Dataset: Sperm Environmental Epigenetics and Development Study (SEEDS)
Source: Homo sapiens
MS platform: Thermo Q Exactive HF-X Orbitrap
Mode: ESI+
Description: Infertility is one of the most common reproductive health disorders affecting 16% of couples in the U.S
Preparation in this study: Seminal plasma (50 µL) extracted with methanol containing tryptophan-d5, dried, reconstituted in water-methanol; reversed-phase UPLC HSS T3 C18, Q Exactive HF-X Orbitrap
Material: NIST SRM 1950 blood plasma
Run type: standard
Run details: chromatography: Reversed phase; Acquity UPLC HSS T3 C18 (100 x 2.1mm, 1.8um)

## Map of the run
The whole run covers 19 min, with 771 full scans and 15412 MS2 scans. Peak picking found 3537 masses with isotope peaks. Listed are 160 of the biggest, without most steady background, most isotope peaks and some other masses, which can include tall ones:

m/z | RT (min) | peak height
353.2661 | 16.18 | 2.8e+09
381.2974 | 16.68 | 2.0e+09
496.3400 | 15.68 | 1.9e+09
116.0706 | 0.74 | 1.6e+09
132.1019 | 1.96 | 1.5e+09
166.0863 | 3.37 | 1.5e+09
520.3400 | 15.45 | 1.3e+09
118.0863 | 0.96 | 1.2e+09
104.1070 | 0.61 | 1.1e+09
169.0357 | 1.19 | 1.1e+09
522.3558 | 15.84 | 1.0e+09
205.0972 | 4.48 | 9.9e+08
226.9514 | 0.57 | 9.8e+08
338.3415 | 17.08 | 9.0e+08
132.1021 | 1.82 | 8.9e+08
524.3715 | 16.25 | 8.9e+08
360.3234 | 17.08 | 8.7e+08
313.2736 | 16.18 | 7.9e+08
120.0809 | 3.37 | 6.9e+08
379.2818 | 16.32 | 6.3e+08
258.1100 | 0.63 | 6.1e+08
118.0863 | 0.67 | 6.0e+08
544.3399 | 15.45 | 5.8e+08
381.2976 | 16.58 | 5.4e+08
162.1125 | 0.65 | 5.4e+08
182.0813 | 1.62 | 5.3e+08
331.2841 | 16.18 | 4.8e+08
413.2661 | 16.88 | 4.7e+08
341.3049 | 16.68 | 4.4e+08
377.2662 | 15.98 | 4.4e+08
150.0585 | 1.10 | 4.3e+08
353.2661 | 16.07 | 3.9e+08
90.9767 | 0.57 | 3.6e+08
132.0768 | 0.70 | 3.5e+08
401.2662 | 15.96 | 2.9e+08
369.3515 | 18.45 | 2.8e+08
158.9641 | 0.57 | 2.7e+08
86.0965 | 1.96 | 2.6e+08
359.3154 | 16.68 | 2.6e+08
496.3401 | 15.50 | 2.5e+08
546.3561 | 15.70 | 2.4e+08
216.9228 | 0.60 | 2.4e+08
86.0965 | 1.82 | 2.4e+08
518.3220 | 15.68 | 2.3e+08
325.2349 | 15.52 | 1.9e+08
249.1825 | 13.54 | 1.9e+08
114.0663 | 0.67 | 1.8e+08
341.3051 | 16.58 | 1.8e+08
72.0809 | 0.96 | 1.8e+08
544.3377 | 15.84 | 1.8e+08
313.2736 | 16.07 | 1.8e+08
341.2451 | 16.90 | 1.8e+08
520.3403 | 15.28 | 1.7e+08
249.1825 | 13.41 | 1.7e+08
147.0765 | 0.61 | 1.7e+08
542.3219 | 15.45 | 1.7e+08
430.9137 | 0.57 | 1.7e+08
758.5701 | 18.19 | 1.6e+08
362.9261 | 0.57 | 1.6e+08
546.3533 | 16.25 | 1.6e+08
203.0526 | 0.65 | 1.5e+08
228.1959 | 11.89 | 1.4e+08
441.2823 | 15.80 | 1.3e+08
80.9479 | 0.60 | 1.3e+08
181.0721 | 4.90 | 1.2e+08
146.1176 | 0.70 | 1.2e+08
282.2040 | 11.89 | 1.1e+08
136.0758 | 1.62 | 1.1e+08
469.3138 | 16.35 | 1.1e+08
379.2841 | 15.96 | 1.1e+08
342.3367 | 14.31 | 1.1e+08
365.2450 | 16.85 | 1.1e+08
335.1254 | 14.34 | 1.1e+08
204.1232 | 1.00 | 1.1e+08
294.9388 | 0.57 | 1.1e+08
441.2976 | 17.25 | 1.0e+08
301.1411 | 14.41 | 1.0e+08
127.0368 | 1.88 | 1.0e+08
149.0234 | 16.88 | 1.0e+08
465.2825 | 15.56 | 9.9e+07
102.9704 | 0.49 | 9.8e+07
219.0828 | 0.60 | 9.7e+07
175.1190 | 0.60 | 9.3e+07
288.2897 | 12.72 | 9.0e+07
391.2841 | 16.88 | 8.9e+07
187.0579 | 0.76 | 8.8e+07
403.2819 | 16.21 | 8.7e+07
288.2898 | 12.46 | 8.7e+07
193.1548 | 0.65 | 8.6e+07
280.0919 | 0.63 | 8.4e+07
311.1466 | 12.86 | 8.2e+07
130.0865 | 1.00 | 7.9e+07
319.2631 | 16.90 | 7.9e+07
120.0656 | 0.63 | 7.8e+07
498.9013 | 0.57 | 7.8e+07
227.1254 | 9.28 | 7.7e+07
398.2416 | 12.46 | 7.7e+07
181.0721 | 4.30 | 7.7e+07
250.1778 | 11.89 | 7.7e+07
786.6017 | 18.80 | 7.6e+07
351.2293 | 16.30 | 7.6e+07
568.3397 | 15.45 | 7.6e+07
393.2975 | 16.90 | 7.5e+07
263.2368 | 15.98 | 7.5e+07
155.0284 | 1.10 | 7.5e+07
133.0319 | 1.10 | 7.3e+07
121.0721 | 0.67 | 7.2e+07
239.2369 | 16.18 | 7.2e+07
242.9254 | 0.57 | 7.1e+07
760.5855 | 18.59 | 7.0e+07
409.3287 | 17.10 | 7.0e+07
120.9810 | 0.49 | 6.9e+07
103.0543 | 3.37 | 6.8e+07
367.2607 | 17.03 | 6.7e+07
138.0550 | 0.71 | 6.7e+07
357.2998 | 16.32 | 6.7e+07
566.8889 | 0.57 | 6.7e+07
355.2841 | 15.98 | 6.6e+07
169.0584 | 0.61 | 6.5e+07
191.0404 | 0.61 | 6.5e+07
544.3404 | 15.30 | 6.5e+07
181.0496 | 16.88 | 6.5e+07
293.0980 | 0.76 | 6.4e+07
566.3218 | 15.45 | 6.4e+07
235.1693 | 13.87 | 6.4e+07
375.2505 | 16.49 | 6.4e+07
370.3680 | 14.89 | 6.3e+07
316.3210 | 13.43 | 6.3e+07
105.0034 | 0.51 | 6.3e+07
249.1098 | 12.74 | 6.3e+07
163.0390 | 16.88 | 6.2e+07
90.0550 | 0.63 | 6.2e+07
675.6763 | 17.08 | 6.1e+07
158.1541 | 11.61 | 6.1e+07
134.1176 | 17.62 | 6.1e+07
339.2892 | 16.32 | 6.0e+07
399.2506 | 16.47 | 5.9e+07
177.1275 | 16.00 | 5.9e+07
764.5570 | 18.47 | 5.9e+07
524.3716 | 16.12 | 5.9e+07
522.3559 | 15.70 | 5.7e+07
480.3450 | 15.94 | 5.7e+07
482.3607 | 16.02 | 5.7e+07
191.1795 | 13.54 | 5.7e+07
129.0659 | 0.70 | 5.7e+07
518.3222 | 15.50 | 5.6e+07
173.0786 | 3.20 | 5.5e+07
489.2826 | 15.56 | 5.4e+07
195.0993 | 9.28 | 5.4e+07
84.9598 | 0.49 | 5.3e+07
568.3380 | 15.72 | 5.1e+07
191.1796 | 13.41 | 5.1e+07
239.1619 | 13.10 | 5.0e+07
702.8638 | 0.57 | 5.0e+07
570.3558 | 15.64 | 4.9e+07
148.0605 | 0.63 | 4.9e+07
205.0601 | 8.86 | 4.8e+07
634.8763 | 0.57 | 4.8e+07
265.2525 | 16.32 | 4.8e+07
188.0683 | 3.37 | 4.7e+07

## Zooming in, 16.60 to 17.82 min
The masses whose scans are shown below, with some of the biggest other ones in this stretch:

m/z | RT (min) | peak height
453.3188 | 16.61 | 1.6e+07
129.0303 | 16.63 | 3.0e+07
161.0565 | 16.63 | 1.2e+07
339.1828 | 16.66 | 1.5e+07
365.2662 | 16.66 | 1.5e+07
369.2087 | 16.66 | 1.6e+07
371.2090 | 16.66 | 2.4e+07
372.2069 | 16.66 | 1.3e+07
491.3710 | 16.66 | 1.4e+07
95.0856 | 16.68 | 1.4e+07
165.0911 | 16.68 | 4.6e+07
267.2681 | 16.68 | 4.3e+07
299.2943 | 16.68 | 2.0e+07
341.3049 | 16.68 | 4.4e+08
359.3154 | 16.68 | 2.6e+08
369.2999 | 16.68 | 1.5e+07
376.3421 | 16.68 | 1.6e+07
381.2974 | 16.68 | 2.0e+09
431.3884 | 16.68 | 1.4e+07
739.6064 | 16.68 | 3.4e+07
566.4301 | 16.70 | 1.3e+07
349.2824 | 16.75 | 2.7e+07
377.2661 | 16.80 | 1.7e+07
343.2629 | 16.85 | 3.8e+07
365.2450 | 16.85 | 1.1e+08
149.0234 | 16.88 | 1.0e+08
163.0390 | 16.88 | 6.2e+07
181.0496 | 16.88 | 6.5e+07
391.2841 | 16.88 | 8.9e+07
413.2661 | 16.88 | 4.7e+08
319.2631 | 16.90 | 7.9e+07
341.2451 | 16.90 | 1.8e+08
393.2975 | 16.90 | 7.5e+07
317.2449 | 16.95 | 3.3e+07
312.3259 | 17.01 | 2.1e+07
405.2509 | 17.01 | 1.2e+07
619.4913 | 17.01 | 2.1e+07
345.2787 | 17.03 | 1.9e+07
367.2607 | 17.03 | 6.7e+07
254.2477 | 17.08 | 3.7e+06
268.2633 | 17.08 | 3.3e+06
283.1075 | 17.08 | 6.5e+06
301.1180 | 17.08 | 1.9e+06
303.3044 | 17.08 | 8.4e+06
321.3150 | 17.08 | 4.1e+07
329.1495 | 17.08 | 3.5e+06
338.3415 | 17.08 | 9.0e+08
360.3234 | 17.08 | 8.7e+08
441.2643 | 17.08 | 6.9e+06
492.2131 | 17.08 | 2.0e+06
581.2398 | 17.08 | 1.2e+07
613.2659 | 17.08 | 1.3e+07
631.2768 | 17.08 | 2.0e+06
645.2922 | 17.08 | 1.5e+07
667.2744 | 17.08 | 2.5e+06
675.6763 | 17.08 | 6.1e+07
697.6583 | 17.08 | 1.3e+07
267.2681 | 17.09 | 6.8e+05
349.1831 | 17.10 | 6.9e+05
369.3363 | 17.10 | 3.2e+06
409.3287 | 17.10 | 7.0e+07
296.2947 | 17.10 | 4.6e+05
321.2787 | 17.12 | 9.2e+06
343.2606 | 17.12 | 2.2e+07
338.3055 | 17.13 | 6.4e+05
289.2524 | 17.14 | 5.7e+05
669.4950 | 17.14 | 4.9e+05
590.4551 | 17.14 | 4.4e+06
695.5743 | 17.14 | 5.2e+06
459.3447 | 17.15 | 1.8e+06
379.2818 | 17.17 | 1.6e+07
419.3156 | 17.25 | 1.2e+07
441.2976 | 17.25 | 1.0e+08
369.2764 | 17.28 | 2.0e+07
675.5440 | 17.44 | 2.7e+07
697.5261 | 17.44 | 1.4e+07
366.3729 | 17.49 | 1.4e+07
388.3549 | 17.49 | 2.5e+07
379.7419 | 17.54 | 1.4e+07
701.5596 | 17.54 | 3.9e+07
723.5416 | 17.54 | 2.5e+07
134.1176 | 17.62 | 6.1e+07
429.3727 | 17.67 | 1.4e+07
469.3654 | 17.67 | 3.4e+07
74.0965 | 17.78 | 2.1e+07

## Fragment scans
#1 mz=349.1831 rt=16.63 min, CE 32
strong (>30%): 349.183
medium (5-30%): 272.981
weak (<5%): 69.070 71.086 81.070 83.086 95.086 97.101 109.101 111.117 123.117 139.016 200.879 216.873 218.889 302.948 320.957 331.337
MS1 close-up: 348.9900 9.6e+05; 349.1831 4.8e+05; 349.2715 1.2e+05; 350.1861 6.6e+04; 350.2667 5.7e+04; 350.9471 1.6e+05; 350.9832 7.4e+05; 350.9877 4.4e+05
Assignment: Low-mass fragments fit 123.117 C9H15+, 111.117 C8H15+, 109.101 C8H13+, 97.101 C7H13+, 95.086 C7H11+, 83.086 C6H11+, 81.070 C6H9+, 71.086 C5H11+, 69.070 C5H9+. The spectrum may be mixed.

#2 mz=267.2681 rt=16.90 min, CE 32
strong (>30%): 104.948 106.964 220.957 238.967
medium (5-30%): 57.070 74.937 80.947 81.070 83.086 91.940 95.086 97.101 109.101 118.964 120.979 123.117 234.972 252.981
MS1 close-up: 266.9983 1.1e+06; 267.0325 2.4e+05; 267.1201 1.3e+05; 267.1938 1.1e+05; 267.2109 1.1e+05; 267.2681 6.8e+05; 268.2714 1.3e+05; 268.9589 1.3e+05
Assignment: Ion formula probably C18H35O+. Much of the strong signal is not assigned to this ion. The spectrum may be mixed.

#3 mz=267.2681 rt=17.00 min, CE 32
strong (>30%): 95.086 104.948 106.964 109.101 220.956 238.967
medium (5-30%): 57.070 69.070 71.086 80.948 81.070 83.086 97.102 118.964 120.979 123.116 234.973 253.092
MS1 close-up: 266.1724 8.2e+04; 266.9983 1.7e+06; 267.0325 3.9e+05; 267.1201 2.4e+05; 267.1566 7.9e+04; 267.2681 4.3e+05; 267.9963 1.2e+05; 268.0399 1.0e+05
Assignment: Ion formula probably C18H35O+. Much of the strong signal is not assigned to this ion. The spectrum may be mixed.

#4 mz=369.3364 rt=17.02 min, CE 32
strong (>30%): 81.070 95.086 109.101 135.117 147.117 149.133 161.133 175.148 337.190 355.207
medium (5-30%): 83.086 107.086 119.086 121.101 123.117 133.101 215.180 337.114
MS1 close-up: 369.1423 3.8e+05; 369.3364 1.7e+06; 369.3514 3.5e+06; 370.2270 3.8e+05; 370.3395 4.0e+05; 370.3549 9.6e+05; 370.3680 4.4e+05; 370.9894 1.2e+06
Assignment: Ion formula probably C23H45O3+. The spectrum may be mixed.
Assigned peaks:
- m/z 81.070 C6H9+
- m/z 83.086 C6H11+
- m/z 95.086 C7H11+
- m/z 107.086 C8H11+
- m/z 109.101 C8H13+
- m/z 119.086 C9H11+
- m/z 121.101 C9H13+
- m/z 123.117 C9H15+
- m/z 133.101 C10H13+
- m/z 135.117 C10H15+
- m/z 147.117 C11H15+
- m/z 149.133 C11H17+
- m/z 161.133 C12H17+
- m/z 175.148 C13H19+

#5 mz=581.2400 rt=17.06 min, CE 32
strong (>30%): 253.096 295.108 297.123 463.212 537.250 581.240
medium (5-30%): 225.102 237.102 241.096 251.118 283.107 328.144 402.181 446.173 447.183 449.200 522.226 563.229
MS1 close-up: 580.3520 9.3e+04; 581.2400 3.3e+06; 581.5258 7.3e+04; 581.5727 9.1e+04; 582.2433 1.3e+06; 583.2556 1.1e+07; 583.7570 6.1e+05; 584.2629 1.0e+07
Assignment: C33H33N4O6+; most likely C33H32N4O6 as [M+H]+. No structure assigned. Likely class: Tetrapyrroles and derivatives.
Assigned peaks:
- m/z 225.102 C14H13N2O+
- m/z 237.102 C15H13N2O+
- m/z 251.118 C16H15N2O+
- m/z 253.096 C15H13N2O2+
- m/z 283.107 C16H15N2O3+
- m/z 295.108 C17H15N2O3+
- m/z 297.123 C17H17N2O3+
- m/z 328.144 C21H18N3O+
- m/z 402.181 C24H24N3O3+
- m/z 522.226 C31H30N4O4+•
- m/z 537.250 C32H33N4O4+ loss of CO2
- m/z 563.229 C33H31N4O5+ loss of H2O
- m/z 581.240 C33H33N4O6+ (precursor)

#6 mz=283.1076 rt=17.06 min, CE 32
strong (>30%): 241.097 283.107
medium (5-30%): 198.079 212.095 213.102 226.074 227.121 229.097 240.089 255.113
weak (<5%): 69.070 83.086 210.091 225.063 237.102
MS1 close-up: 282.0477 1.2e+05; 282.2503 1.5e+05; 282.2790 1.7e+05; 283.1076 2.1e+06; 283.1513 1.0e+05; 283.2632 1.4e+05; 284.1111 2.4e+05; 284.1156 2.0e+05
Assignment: Comes out with scan 5, which has this ion among its fragments, so it may be a piece broken off in the ion source. Going by this scan only: Ion formula C16H15N2O3+; adduct and structure open. This scan alone may not settle the call.
Assigned peaks:
- m/z 213.102 C13H13N2O+ loss of C3H2O2
- m/z 226.074 C13H10N2O2+•
- m/z 229.097 C13H13N2O2+ loss of C3H2O
- m/z 240.089 C14H12N2O2+•
- m/z 241.097 C14H13N2O2+ loss of C2H2O
- m/z 255.113 C15H15N2O2+ loss of CO
- m/z 283.107 C16H15N2O3+ (precursor)

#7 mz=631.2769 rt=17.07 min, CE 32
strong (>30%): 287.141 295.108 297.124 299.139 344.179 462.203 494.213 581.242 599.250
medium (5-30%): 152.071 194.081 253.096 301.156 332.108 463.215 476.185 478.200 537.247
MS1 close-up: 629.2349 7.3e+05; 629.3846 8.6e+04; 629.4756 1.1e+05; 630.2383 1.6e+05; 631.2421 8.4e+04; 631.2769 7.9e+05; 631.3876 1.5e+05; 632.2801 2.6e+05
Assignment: Ion formula probably C34H39N4O8+. Another ion of the same compound would help confirm this.
Assigned peaks:
- m/z 152.071 C8H10NO2+
- m/z 194.081 C10H12NO3+
- m/z 287.141 C19H17N3+•
- m/z 295.108 C17H15N2O3+
- m/z 297.124 C17H17N2O3+
- m/z 299.139 C17H19N2O3+
- m/z 301.156 C17H21N2O3+
- m/z 332.108 C24H14NO+
- m/z 462.203 C26H28N3O5+
- m/z 476.185 C31H26NO4+
- m/z 581.242 C33H33N4O6+
- m/z 599.250 C33H35N4O7+ loss of CH4O

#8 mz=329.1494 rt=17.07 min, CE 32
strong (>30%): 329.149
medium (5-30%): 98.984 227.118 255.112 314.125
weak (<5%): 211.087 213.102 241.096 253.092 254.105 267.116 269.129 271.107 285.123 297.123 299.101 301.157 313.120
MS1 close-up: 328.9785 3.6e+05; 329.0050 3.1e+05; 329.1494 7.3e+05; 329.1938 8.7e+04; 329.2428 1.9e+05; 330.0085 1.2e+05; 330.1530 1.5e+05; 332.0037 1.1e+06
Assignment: Likely metal adduct ion. The spectrum may be mixed.

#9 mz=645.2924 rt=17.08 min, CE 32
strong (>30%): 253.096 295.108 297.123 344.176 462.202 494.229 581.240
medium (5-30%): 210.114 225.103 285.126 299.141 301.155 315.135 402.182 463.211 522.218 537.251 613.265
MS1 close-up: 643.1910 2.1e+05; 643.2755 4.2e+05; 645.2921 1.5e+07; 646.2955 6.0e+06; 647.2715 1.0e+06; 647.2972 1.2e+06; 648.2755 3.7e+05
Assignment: C35H41N4O8+; most likely C35H40N4O8 as [M+H]+. No structure assigned.
Structure candidates for C35H40N4O8 [M+H]+, most likely first:
- C=CC1=C(C)C(=C(OC)c2[nH]c(C(OC)c3[nH]c(C=C4NC(=O)C(C)=C4C=C)c(C)c3CCC(=O)O)c(CCC(=O)O)c2C)NC1=O (18%)
- other (82%)
Assigned peaks:
- m/z 225.103 C14H13N2O+
- m/z 253.096 C12H15NO5+•
- m/z 295.108 C17H15N2O3+
- m/z 297.123 C17H17N2O3+
- m/z 301.155 C17H21N2O3+
- m/z 315.135 C17H19N2O4+
- m/z 344.176 C22H22N3O+
- m/z 402.182 C24H24N3O3+
- m/z 462.202 C26H28N3O5+
- m/z 494.229 C27H32N3O6+
- m/z 581.240 C33H33N4O6+
- m/z 613.265 C34H37N4O7+ loss of CH4O

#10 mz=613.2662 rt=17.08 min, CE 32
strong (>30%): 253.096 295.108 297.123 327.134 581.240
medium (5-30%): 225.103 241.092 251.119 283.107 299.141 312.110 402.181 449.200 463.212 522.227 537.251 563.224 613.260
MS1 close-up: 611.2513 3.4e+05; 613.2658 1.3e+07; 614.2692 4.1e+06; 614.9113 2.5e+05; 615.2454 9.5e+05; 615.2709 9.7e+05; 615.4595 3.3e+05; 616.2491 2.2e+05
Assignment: Elutes with scan 9, whose fragments include this mass, so it may be a piece formed before the scan. From this scan alone: C34H37N4O7+; most likely C34H36N4O7 as [M+H]+. No structure assigned. Likely class: Tetrapyrroles and derivatives.
Assigned peaks:
- m/z 225.103 C14H13N2O+
- m/z 251.119 C16H15N2O+
- m/z 295.108 C17H15N2O3+
- m/z 297.123 C17H17N2O3+
- m/z 327.134 C18H19N2O4+
- m/z 402.181 C24H24N3O3+
- m/z 449.200 C33H25N2+
- m/z 537.251 C32H33N4O4+ loss of C2H4O3
- m/z 581.240 C33H33N4O6+ loss of CH4O
- m/z 613.260 C34H37N4O7+ (precursor)

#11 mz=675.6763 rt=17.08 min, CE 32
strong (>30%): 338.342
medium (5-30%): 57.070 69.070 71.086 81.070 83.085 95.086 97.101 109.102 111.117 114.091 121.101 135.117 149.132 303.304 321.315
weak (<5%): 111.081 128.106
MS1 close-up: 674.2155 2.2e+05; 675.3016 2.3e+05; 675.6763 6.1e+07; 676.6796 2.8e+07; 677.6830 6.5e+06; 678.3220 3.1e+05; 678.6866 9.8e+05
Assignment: Ion formula C44H87N2O2+; adduct and structure open. Likely class: Fatty Acyls.
Assigned peaks:
- m/z 57.070 C4H9+
- m/z 69.070 C5H9+
- m/z 71.086 C5H11+
- m/z 81.070 C6H9+
- m/z 83.085 C6H11+
- m/z 95.086 C7H11+
- m/z 97.101 C7H13+
- m/z 109.102 C8H13+
- m/z 111.081 C7H11O+
- m/z 111.117 C8H15+
- m/z 114.091 C6H12NO+
- m/z 121.101 C9H13+
- m/z 128.106 C7H14NO+
- m/z 135.117 C10H15+
- m/z 149.132 C11H17+
- m/z 303.304 C22H39+
- m/z 321.315 C22H41O+
- m/z 338.342 C22H44NO+

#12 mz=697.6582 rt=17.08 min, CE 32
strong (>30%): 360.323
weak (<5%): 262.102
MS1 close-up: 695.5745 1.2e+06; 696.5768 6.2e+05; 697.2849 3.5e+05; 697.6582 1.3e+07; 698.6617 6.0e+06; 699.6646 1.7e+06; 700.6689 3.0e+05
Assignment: Ion formula probably C44H86N2NaO2+.
Assigned peaks:
- m/z 360.323 C22H43NNaO+

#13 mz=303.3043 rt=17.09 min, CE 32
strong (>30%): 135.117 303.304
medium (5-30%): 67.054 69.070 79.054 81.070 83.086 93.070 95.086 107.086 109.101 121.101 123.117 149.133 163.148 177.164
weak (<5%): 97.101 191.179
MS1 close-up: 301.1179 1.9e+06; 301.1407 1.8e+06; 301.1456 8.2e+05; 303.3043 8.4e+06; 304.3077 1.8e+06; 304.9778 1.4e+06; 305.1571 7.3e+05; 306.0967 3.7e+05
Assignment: Comes out with scan 11, which has this ion among its fragments, so it may be a piece formed before the scan. Going by this scan only: Ion formula C22H39+; adduct and structure open. May be an in-source fragment.
Assigned peaks:
- m/z 67.054 C5H7+
- m/z 69.070 C5H9+
- m/z 79.054 C6H7+
- m/z 81.070 C6H9+
- m/z 83.086 C6H11+
- m/z 93.070 C7H9+
- m/z 95.086 C7H11+
- m/z 97.101 C7H13+
- m/z 107.086 C8H11+
- m/z 109.101 C8H13+
- m/z 121.101 C9H13+
- m/z 123.117 C9H15+
- m/z 135.117 C10H15+
- m/z 149.133 C11H17+
- m/z 163.148 C12H19+
- m/z 177.164 C13H21+
- m/z 191.179 C14H23+
- m/z 303.304 C22H39+ (precursor)

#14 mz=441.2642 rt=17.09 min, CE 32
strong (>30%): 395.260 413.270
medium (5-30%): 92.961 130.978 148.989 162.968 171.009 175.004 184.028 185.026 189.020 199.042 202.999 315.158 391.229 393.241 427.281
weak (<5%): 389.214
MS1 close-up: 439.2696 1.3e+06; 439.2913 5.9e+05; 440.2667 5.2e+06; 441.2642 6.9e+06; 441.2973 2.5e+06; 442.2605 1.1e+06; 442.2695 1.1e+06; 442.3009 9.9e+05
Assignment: Precursor loses CO to 413.270.

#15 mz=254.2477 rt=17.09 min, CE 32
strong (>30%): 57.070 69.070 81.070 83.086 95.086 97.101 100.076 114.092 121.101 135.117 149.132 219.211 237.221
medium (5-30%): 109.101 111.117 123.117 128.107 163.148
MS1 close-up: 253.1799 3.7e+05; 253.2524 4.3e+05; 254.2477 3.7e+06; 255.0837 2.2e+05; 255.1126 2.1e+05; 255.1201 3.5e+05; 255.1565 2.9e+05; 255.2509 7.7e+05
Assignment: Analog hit: FA 22:1 amide | [M+H]+ | delta -84.0939 | -C6H12. Formula C16H31NO, [M+H]+. Likely change: C6H12 fewer (shorter chain).
Assigned peaks:
- m/z 57.070 C4H9+
- m/z 69.070 C5H9+
- m/z 81.070 C6H9+
- m/z 83.086 C6H11+
- m/z 95.086 C7H11+
- m/z 97.101 C7H13+
- m/z 100.076 C5H10NO+
- m/z 109.101 C8H13+
- m/z 111.117 C8H15+
- m/z 114.092 C6H12NO+
- m/z 121.101 C9H13+
- m/z 123.117 C9H15+
- m/z 128.107 C7H14NO+
- m/z 135.117 C10H15+
- m/z 219.211 C16H27+ loss of H2O + NH3
- m/z 237.221 C16H29O+ loss of NH3

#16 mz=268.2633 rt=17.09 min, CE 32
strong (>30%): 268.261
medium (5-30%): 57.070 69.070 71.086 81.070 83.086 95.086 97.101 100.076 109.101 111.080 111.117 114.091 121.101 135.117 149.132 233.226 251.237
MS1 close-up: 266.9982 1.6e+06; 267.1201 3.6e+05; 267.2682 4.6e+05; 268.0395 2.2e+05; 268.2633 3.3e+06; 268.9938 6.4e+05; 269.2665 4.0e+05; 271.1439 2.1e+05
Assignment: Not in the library, but it fragments like FA 18:1 amide offset by -14.0157 = -CH2. So [M+H]+ of C17H33NO. Probably one CH2 fewer (demethylated form or lower homolog); the site is not known.
Assigned peaks:
- m/z 57.070 C4H9+
- m/z 69.070 C5H9+
- m/z 71.086 C5H11+
- m/z 81.070 C6H9+
- m/z 83.086 C6H11+
- m/z 95.086 C7H11+
- m/z 97.101 C7H13+
- m/z 100.076 C5H10NO+
- m/z 109.101 C8H13+
- m/z 111.080 C7H11O+
- m/z 111.117 C8H15+
- m/z 114.091 C6H12NO+
- m/z 121.101 C9H13+
- m/z 135.117 C10H15+
- m/z 233.226 C17H29+ loss of H2O + NH3
- m/z 251.237 C17H31O+ loss of NH3
- m/z 268.261 C17H34NO+ (precursor)

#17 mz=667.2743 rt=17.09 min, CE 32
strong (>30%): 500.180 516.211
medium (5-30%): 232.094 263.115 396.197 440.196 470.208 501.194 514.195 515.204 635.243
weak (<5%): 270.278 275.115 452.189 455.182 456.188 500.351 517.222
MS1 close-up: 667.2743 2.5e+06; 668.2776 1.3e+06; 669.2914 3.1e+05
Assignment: Comes out with scan 9, and the two masses fit one molecule, C35H40N4O8, as [M+H]+ there and [M+Na]+ here. So this ion is probably C35H40N4NaO8+.
Assigned peaks:
- m/z 232.094 C11H15NNaO3+
- m/z 263.115 C15H16N2NaO+
- m/z 396.197 C27H26NO2+
- m/z 456.188 C25H27N3NaO4+
- m/z 470.208 C28H28N3O4+
- m/z 514.195 C27H29N3NaO6+
- m/z 516.211 C27H31N3NaO6+

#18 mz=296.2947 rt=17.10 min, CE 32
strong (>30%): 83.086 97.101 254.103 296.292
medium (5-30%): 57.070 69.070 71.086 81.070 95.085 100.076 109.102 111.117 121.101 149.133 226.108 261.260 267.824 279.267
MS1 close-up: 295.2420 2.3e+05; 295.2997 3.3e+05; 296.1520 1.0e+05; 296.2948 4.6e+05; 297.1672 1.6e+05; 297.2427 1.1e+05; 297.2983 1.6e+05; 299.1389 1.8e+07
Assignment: Low-mass fragments fit 111.117 C8H15+, 109.102 C8H13+, 100.076 C5H10NO+, 97.101 C7H13+, 95.085 C7H11+, 83.086 C6H11+, 81.070 C6H9+, 71.086 C5H11+, 69.070 C5H9+, 57.070 C4H9+.

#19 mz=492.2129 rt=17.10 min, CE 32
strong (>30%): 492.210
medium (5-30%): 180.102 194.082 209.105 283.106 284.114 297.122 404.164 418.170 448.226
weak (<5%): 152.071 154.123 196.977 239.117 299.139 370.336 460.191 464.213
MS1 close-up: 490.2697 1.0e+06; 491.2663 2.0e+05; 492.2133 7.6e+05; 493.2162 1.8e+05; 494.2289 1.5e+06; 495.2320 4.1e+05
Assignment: Low-mass fragments fit 154.123 C9H16NO+, 152.071 C8H10NO2+.

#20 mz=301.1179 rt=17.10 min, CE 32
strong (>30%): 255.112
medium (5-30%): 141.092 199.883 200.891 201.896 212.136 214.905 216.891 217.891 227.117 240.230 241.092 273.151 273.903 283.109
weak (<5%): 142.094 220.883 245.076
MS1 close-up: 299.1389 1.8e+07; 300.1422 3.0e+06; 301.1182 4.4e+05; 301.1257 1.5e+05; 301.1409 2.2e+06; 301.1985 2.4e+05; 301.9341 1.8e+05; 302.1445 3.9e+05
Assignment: Ion formula probably C16H17N2O4+. The spectrum may be mixed.

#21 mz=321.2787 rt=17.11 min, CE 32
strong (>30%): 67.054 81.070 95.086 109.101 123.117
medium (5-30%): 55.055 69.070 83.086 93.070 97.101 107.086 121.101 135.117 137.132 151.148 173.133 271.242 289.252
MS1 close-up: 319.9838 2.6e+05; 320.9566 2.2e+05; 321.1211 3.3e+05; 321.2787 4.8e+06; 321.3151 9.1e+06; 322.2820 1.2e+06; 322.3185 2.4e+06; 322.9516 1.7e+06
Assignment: Tentative formulas, best first: C21H37O2+, score 0.93. Top candidate: [M+H]+ of C21H36O2. Assuming C21H37O2+: assigned product ions: 289.252 C20H33O+, 271.242 C20H31+, 173.133 C13H17+, 151.148 C11H19+, 137.132 C10H17+, 135.117 C10H15+, 123.117 C9H15+, 121.101 C9H13+, 109.101 C8H13+, 107.086 C8H11+, 97.101 C7H13+, 95.086 C7H11+, 93.070 C7H9+, 83.086 C6H11+, 81.070 C6H9+, 69.070 C5H9+, 67.054 C5H7+, 55.055 C4H7+. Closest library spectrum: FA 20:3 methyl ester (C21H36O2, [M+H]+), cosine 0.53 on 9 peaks; too weak to name it. The spectrum may be mixed.

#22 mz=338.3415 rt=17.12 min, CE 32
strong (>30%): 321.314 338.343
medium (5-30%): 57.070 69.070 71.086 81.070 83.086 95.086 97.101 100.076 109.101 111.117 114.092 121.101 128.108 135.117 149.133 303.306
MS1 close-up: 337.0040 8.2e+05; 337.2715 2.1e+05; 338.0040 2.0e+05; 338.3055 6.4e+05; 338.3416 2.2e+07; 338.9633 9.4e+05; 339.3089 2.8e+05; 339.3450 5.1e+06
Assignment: FA 22:1 amide, C22H43NO, [M+H]+ (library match). Belongs to fatty acid amide.
Assigned peaks:
- m/z 57.070 C4H9+
- m/z 69.070 C5H9+
- m/z 71.086 C5H11+
- m/z 81.070 C6H9+
- m/z 83.086 C6H11+
- m/z 95.086 C7H11+
- m/z 97.101 C7H13+
- m/z 100.076 C5H10NO+
- m/z 109.101 C8H13+
- m/z 111.117 C8H15+
- m/z 114.092 C6H12NO+
- m/z 121.101 C9H13+
- m/z 128.108 C7H14NO+
- m/z 135.117 C10H15+
- m/z 149.133 C11H17+
- m/z 338.343 C22H44NO+ (precursor)

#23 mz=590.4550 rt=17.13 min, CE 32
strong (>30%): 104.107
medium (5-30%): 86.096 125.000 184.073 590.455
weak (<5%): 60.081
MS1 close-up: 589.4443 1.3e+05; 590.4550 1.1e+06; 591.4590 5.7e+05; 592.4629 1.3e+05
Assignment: A weak lead: LPC O-24:2, C32H64NO6P, [M+H]+.
Assigned peaks:
- m/z 60.081 C3H10N+
- m/z 86.096 C5H12N+
- m/z 104.107 C5H14NO+
- m/z 125.000 C2H6O4P+
- m/z 184.073 C5H15NO4P+
- m/z 590.455 C32H65NO6P+ (precursor)

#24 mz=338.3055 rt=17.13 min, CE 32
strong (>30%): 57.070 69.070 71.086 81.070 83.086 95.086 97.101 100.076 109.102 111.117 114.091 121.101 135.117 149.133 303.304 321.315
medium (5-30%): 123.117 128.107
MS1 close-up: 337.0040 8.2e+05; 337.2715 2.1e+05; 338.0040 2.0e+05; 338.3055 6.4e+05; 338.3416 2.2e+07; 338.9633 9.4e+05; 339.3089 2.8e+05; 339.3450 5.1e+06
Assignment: Ion formula probably C21H40NO2+. The spectrum may be mixed.
Assigned peaks:
- m/z 57.070 C4H9+
- m/z 69.070 C5H9+
- m/z 71.086 C5H11+
- m/z 81.070 C6H9+
- m/z 83.086 C6H11+
- m/z 95.086 C7H11+
- m/z 97.101 C7H13+
- m/z 100.076 C5H10NO+
- m/z 109.102 C8H13+
- m/z 111.117 C8H15+
- m/z 114.091 C6H12NO+
- m/z 121.101 C9H13+
- m/z 123.117 C9H15+
- m/z 128.107 C7H14NO+
- m/z 135.117 C10H15+
- m/z 149.133 C11H17+

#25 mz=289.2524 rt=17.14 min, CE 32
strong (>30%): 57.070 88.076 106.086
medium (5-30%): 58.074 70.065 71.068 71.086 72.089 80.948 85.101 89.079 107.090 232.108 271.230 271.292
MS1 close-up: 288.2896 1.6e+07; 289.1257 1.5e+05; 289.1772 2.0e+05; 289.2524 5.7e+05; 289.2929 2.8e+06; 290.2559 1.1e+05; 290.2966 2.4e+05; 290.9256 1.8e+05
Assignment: Low-mass fragments fit 88.076 C4H10NO+, 85.101 C6H13+, 71.086 C5H11+, 70.065 C4H8N+, 57.070 C4H9+. Often a marker: 70.065 (proline immonium); isomers are possible. The spectrum may be mixed.

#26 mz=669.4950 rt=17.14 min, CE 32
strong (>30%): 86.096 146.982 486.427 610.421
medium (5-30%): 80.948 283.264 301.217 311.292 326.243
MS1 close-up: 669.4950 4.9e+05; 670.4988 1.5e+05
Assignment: A weak lead: SM 30:1;O2, C35H71N2O6P, [M+Na]+.
Assigned peaks:
- m/z 86.096 C5H12N+
- m/z 146.982 C2H5NaO4P+
- m/z 283.264 C18H35O2+
- m/z 301.217 C20H29O2+
- m/z 486.427 C30H57NNaO2+
- m/z 610.421 C32H62NNaO6P+ loss of C3H9N

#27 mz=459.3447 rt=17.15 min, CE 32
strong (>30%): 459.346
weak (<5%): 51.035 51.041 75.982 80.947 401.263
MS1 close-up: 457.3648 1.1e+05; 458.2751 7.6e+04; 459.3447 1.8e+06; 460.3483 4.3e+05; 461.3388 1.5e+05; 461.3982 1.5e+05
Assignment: Ion formula C27H48NaO4+; adduct and structure open. May be an in-source fragment.

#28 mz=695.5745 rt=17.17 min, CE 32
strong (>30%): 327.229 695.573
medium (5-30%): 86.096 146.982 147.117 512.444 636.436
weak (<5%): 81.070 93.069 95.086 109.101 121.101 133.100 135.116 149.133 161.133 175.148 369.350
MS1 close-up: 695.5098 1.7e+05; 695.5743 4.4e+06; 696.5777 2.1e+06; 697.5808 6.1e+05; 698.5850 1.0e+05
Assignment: Likely the lipid CE 20:4 (C47H76O2, [M+Na]+).
Assigned peaks:
- m/z 81.070 C6H9+
- m/z 95.086 C7H11+
- m/z 109.101 C8H13+
- m/z 135.116 C10H15+
- m/z 147.117 C11H15+
- m/z 149.133 C11H17+
- m/z 161.133 C12H17+
- m/z 327.229 C20H32NaO2+
- m/z 695.573 C47H76NaO2+ (precursor)

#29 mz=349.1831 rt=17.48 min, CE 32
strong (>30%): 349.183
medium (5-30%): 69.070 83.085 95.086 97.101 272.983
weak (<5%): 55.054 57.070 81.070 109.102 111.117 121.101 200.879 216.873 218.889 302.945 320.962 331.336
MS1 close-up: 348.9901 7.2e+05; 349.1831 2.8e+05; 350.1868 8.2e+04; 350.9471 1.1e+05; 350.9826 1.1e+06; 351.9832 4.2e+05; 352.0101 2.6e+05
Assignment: Low-mass fragments fit 121.101 C9H13+, 111.117 C8H15+, 97.101 C7H13+, 95.086 C7H11+, 83.085 C6H11+, 81.070 C6H9+, 69.070 C5H9+, 57.070 C4H9+, 55.054 C4H7+. The spectrum may be mixed.

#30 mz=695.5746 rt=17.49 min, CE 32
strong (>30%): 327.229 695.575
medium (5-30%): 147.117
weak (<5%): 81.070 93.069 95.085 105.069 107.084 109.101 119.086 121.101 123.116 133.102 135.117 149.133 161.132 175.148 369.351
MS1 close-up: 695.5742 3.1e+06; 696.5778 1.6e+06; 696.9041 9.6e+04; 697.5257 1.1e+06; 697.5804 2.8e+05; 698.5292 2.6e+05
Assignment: Likely the lipid CE 20:4 (C47H76O2, [M+Na]+).
Assigned peaks:
- m/z 81.070 C6H9+
- m/z 95.085 C7H11+
- m/z 109.101 C8H13+
- m/z 135.117 C10H15+
- m/z 147.117 C11H15+
- m/z 161.132 C12H17+
- m/z 327.229 C20H32NaO2+
- m/z 695.575 C47H76NaO2+ (precursor)

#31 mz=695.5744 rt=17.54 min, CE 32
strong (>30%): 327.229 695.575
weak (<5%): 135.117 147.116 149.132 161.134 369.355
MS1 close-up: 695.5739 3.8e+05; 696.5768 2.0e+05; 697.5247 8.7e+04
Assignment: Likely the lipid CE 20:4 (C47H76O2, [M+Na]+).
Assigned peaks:
- m/z 135.117 C10H15+
- m/z 149.132 C11H17+
- m/z 327.229 C20H32NaO2+
- m/z 695.575 C47H76NaO2+ (precursor)

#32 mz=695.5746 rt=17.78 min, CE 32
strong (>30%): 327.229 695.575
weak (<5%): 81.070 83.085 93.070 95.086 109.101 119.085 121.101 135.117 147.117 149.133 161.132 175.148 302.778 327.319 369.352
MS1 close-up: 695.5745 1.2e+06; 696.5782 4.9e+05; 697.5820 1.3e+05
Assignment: Likely the lipid CE 20:4 (C47H76O2, [M+Na]+).
Assigned peaks:
- m/z 95.086 C7H11+
- m/z 109.101 C8H13+
- m/z 135.117 C10H15+
- m/z 147.117 C11H15+
- m/z 161.132 C12H17+
- m/z 327.229 C20H32NaO2+
- m/z 369.352 C27H45+
- m/z 695.575 C47H76NaO2+ (precursor)

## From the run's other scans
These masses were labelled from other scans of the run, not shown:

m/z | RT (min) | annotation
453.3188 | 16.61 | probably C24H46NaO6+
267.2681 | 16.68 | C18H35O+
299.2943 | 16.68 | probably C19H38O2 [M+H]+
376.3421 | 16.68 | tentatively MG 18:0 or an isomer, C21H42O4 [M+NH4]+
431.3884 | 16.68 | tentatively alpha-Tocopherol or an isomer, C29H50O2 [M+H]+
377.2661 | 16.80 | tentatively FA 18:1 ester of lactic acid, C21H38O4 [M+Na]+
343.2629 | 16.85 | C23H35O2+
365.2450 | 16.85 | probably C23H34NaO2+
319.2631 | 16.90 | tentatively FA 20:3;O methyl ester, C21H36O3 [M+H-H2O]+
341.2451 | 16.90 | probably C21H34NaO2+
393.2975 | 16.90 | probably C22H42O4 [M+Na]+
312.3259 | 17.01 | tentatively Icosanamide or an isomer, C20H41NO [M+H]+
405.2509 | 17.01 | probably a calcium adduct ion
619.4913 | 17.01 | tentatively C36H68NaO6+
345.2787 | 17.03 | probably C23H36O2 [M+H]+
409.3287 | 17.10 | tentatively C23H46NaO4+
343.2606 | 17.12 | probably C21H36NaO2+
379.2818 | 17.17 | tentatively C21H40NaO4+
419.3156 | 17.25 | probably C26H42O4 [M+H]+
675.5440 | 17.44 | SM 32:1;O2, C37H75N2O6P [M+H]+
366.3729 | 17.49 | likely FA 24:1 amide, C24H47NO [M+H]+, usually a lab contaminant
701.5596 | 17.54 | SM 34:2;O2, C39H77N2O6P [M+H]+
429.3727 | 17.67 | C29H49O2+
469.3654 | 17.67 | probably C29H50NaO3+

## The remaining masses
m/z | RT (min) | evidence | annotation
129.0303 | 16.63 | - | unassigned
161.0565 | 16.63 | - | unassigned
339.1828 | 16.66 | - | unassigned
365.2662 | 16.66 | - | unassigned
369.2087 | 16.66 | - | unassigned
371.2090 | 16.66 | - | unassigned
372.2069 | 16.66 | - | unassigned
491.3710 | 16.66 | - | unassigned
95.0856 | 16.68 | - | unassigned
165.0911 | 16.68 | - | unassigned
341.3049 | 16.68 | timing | probably [M+H-H2O]+ of the molecule that gives 376.3421 (tentatively MG 18:0 or an isomer)
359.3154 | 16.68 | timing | probably [M+H]+ of the molecule that gives 376.3421 (tentatively MG 18:0 or an isomer)
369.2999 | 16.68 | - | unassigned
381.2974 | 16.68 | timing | probably [M+Na]+ of the molecule that gives 376.3421 (tentatively MG 18:0 or an isomer)
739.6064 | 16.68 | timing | probably [2M+Na]+ of the molecule that gives 376.3421 (tentatively MG 18:0 or an isomer)
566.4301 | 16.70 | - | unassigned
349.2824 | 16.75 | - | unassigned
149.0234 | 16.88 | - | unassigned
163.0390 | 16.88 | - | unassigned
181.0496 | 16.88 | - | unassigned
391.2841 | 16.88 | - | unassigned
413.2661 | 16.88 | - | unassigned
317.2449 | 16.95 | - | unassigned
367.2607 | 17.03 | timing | probably [M+Na]+ of the molecule that gives 345.2787 (C23H36O2)
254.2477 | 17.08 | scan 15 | probably C16H31NO [M+H]+
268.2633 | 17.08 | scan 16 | probably C17H33NO [M+H]+
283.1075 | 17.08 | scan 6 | probably C16H15N2O3+
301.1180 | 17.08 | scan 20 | tentatively C16H17N2O4+ (the spectrum may be mixed)
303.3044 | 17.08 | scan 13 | C22H39+
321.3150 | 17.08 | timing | probably [M+H-NH3]+ of the molecule that gives 338.3415 (putatively FA 22:1 amide), usually a lab contaminant
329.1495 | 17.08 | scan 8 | probably a metal adduct ion
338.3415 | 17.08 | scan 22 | putatively FA 22:1 amide, C22H43NO [M+H]+, usually a lab contaminant
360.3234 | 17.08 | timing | probably [M+Na]+ of the molecule that gives 338.3415 (putatively FA 22:1 amide), usually a lab contaminant
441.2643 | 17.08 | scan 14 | unassigned
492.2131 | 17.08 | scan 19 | unassigned
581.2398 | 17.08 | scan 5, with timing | C33H33N4O6+, probably an in-source fragment of the molecule that gives 645.2922 (C35H40N4O8)
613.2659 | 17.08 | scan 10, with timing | C34H37N4O7+, probably an in-source fragment of the molecule that gives 645.2922 (C35H40N4O8)
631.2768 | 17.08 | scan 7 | tentatively C34H39N4O8+
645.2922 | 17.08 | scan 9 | probably C35H40N4O8 [M+H]+
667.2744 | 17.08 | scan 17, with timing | probably [M+Na]+ of the molecule that gives 645.2922 (C35H40N4O8)
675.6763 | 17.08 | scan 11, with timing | probably [2M+H]+ of the molecule that gives 338.3415 (putatively FA 22:1 amide), usually a lab contaminant
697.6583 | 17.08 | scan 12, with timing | probably [2M+Na]+ of the molecule that gives 338.3415 (putatively FA 22:1 amide), usually a lab contaminant
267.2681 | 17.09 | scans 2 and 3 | tentatively C18H35O+ (the spectrum may be mixed)
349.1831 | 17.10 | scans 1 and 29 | unassigned
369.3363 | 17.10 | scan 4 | tentatively C23H45O3+ (the spectrum may be mixed)
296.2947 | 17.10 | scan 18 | unassigned
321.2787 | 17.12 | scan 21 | unassigned
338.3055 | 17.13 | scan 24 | tentatively C21H40NO2+ (the spectrum may be mixed)
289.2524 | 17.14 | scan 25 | unassigned
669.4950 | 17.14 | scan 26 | tentatively SM 30:1;O2, C35H71N2O6P [M+Na]+
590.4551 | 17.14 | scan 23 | tentatively LPC O-24:2, C32H64NO6P [M+H]+
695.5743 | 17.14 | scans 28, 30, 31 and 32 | likely CE 20:4, C47H76O2 [M+Na]+
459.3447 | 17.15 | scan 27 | probably C27H48NaO4+
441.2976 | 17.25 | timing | probably [M+Na]+ of the molecule that gives 419.3156 (C26H42O4)
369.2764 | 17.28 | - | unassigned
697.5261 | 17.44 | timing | probably [M+Na]+ of the molecule that gives 675.5440 (SM 32:1;O2)
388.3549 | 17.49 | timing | probably [M+Na]+ of the molecule that gives 366.3729 (likely FA 24:1 amide), usually a lab contaminant
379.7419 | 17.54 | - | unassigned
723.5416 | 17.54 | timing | probably [M+Na]+ of the molecule that gives 701.5596 (SM 34:2;O2)
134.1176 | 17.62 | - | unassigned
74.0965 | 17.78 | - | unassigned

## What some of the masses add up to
- At 16.68 min, 5 masses probably come from one molecule, tentatively MG 18:0 or an isomer (C21H42O4): 376.3421 [M+NH4]+, 359.3154 [M+H]+, 381.2974 [M+Na]+, 341.3049 [M+H-H2O]+ and 739.6064 [2M+Na]+.
- At 17.03 min, 2 masses probably come from one molecule, C23H36O2: 345.2787 [M+H]+ and 367.2607 [M+Na]+.
- At 17.08 min, 5 masses probably come from one molecule, putatively FA 22:1 amide (C22H43NO), usually a lab contaminant: 338.3415 [M+H]+, 360.3234 [M+Na]+, 675.6763 [2M+H]+, 697.6583 [2M+Na]+ and 321.3150 [M+H-NH3]+.
- At 17.08 min, 4 masses probably come from one molecule, C35H40N4O8: 645.2922 [M+H]+, 667.2744 [M+Na]+, 581.2398 fragment and 613.2659 fragment.
- At 17.25 min, 2 masses probably come from one molecule, C26H42O4: 419.3156 [M+H]+ and 441.2976 [M+Na]+.
- At 17.44 min, 2 masses probably come from one molecule, SM 32:1;O2 (C37H75N2O6P): 675.5440 [M+H]+ and 697.5261 [M+Na]+.
- At 17.49 min, 2 masses probably come from one molecule, likely FA 24:1 amide (C24H47NO), usually a lab contaminant: 366.3729 [M+H]+ and 388.3549 [M+Na]+.
- At 17.54 min, 2 masses probably come from one molecule, SM 34:2;O2 (C39H77N2O6P): 701.5596 [M+H]+ and 723.5416 [M+Na]+.